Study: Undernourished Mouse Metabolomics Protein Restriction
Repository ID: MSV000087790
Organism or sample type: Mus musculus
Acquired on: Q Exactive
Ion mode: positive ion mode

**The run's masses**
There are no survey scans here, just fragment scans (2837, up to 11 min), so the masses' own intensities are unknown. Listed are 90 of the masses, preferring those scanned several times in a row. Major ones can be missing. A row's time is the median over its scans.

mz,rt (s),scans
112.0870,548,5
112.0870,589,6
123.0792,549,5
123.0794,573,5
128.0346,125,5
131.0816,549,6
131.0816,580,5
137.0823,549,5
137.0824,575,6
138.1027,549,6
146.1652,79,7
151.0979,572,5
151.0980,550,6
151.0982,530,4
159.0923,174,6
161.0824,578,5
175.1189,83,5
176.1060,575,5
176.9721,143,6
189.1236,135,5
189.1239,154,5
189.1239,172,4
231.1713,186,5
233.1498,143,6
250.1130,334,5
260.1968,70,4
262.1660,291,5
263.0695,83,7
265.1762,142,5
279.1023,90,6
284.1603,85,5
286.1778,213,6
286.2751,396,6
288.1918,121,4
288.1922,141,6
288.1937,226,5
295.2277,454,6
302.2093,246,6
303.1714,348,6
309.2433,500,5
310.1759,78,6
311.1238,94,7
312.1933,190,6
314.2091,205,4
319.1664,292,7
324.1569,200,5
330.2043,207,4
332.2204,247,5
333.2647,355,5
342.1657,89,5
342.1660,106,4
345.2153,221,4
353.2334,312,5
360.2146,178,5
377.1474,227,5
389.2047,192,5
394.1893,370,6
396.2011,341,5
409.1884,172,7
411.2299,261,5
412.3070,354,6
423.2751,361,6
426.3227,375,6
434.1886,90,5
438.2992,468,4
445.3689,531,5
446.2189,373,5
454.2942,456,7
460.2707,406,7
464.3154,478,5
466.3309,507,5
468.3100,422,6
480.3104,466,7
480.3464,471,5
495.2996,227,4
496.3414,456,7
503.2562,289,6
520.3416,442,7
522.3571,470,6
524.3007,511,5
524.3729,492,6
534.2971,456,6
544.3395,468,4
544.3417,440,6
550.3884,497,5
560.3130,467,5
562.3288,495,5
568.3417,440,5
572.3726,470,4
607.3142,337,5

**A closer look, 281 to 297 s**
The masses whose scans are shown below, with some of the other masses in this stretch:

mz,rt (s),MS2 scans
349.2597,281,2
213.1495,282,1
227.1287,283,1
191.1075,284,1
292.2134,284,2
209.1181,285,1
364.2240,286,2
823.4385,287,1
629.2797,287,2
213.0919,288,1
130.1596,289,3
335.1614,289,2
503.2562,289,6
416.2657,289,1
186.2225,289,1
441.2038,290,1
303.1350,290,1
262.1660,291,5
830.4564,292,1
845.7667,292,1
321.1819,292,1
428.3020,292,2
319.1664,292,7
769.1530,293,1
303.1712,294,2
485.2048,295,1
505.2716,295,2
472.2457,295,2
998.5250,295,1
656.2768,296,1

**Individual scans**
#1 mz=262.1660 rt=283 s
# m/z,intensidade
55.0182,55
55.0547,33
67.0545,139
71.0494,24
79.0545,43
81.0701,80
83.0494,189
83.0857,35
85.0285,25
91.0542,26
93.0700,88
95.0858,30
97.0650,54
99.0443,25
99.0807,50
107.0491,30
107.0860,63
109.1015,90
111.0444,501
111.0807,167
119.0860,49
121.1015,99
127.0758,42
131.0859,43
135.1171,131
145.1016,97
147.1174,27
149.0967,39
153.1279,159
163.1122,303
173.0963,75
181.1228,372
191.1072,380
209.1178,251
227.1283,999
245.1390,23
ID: [M+NH4]+ of C12H20O5. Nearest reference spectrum 4-Oxododecanedioic acid, O=C(O)CCCCCCCC(=O)CCC(=O)O; the fit is partial, so an isomer is as likely. (Organic acids and derivatives > Keto acids and derivatives)

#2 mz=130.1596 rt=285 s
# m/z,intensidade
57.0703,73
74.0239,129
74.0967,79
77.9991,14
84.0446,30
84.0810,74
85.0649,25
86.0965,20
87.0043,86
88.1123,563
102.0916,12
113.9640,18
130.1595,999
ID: Composition C8H20N+; not identified further. Estimated probability 1.00. Class: Organonitrogen compounds.

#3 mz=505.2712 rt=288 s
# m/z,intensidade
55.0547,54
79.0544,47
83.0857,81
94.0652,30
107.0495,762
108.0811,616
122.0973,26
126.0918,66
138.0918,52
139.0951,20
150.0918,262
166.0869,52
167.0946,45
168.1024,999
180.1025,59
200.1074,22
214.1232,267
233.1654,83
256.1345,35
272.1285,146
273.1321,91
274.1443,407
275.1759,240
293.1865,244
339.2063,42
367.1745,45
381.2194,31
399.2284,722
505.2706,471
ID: Tentative composition C30H37N2O5+. Estimated probability 0.77.

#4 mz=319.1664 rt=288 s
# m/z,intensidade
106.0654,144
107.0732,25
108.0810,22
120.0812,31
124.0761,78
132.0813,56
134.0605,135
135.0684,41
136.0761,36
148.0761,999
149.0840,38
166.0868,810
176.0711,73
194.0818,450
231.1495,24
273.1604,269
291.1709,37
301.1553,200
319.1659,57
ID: Composition C17H23N2O4+; not identified further. Estimated probability 0.99.

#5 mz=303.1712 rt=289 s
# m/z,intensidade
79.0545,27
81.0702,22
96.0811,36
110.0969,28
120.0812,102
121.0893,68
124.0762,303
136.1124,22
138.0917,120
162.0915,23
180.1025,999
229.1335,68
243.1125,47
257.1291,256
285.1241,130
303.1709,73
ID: Tentative composition C17H23N2O3+. May be an in-source fragment. Estimated probability 0.75.

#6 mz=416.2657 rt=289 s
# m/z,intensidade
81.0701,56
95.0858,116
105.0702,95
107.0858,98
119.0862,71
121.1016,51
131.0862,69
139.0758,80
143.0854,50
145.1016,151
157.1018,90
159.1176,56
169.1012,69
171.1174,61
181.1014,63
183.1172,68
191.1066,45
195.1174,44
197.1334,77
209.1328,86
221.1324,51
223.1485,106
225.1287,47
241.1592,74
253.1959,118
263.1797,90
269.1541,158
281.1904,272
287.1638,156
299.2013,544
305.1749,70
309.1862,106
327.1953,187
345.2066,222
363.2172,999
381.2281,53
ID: Likely formula C21H34O7 ([M+NH4]+, ion C21H38NO7+). Estimated probability 0.84.

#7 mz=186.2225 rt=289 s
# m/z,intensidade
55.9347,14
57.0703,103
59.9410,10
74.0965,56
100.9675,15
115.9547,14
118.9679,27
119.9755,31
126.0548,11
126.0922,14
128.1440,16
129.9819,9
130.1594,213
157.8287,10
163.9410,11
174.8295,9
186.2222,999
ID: Composition C12H28N+; not identified further. Estimated probability 1.00. Class: Organonitrogen compounds.

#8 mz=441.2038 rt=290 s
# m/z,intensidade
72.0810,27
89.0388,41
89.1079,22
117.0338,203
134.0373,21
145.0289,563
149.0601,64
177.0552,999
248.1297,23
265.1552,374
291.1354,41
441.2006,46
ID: Level 3: C24H28N2O6 | [M+H]+ | Diferuloyl putrescine or isomer | COc1cc(C=CC(=O)NCCCCNC(=O)C=Cc2ccc(O)c(OC)c2)ccc1O. Belongs to Benzenoids > Phenols.

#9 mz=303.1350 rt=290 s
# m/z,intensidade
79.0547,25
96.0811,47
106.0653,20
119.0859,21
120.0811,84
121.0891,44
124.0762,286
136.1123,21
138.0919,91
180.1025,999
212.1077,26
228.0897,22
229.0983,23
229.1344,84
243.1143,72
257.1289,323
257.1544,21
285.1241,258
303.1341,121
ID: Composition C16H19N2O4+; not identified further. Estimated probability 0.99.

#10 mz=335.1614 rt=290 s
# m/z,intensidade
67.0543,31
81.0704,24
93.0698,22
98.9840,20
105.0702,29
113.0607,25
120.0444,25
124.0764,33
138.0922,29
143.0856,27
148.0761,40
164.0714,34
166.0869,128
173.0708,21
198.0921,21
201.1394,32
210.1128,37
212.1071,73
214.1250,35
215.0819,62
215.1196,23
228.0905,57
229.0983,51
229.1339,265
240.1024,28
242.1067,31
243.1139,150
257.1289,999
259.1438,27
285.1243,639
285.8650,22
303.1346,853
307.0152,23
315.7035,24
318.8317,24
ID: Likely formula C17H22N2O5 ([M+H]+, ion C17H23N2O5+). Estimated probability 0.97.

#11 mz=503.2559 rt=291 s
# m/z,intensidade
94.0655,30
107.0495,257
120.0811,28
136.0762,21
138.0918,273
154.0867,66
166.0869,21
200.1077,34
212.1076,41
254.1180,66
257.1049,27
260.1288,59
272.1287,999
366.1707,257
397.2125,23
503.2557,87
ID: Tentative composition C30H35N2O5+. Estimated probability 0.64.

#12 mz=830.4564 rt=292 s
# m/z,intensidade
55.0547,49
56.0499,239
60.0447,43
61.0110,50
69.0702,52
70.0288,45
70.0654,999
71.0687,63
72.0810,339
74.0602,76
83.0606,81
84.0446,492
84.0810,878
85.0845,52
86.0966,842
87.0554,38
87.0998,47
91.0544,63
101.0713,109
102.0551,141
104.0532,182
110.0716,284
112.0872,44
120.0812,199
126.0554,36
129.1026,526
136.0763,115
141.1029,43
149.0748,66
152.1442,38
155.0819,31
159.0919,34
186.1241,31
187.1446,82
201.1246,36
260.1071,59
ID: Low-mass fragments fit 129.1026 C6H13N2O+, 86.0966 C5H12N+, 84.0810 C5H10N+, 84.0446 C4H6NO+, 70.0654 C4H8N+.

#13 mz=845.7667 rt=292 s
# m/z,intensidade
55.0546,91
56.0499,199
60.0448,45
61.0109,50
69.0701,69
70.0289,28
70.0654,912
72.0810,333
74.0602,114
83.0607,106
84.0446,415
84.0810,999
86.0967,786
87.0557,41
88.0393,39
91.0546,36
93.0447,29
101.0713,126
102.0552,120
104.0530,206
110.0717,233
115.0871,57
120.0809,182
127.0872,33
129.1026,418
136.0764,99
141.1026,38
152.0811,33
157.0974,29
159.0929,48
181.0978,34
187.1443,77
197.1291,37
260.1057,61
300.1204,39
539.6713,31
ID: Low-mass fragments fit 129.1026 C6H13N2O+, 86.0967 C5H12N+, 84.0810 C5H10N+, 84.0446 C4H6NO+, 70.0654 C4H8N+.

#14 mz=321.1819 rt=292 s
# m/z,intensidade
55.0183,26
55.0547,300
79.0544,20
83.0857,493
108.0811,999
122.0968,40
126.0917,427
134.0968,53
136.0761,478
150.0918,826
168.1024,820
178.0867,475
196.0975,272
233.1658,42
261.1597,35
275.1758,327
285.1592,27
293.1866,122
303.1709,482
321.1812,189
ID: Likely formula C17H24N2O4 ([M+H]+, ion C17H25N2O4+). Estimated probability 0.91.

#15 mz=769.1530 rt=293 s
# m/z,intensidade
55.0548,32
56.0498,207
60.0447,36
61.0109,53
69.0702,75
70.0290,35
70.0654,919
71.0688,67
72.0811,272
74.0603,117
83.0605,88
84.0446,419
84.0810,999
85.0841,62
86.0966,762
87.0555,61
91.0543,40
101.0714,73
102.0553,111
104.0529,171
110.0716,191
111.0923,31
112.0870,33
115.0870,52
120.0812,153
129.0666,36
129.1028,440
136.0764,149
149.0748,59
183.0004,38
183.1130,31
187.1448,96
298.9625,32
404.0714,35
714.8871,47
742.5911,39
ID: Low-mass fragments fit 129.1028 C6H13N2O+, 86.0966 C5H12N+, 84.0810 C5H10N+, 84.0446 C4H6NO+, 70.0654 C4H8N+.

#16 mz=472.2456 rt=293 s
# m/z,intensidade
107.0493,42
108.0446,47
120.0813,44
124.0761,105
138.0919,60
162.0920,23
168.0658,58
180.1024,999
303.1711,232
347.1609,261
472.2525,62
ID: Candidate ion formulas, none certain: C25H34N3O6+ 0.23. Low-mass fragments fit 138.0919 C8H12NO+, 124.0761 C7H10NO+.

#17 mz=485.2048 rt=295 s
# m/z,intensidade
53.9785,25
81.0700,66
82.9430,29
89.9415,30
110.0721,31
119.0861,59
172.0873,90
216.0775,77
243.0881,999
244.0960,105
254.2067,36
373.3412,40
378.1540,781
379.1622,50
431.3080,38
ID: Candidate ion formulas, none certain: C24H29N4O7+ 0.13. Low-mass fragments fit 172.0873 C10H10N3+, 119.0861 C9H11+, 81.0700 C6H9+.

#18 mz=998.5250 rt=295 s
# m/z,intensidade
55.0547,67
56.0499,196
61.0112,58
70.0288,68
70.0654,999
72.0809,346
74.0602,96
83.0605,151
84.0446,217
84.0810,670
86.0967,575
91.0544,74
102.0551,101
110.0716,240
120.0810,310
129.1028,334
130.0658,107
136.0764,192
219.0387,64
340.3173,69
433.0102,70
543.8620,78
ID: Low-mass fragments fit 129.1028 C6H13N2O+, 86.0967 C5H12N+, 84.0810 C5H10N+, 72.0809 C4H10N+, 70.0654 C4H8N+.

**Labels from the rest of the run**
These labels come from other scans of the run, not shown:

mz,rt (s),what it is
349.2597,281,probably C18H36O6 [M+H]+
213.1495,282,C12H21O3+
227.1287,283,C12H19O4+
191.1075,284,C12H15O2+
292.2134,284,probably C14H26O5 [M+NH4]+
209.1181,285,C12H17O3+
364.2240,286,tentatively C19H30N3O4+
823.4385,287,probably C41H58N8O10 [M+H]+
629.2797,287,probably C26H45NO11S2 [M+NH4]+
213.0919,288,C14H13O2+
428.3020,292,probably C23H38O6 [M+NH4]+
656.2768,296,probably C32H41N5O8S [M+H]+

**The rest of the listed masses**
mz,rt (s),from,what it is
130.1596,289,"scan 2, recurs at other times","C8H20N+ (perhaps background, or a peak's tail)"
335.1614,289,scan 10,probably C17H22N2O5 [M+H]+
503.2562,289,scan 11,tentatively C30H35N2O5+
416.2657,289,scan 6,probably C21H34O7 [M+NH4]+
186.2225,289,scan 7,C12H28N+
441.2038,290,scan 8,"tentatively Diferuloyl putrescine or an isomer, C24H28N2O6 [M+H]+"
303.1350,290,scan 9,C16H19N2O4+
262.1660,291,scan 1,"tentatively 4-Oxododecanedioic acid or an isomer, C12H20O5 [M+NH4]+"
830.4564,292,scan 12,unknown
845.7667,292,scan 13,unknown
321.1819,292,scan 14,probably C17H24N2O4 [M+H]+
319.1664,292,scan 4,C17H23N2O4+
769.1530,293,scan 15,unknown
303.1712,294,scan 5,tentatively C17H23N2O3+
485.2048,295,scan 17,unknown
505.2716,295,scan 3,tentatively C30H37N2O5+
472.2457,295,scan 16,unknown
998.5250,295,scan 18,unknown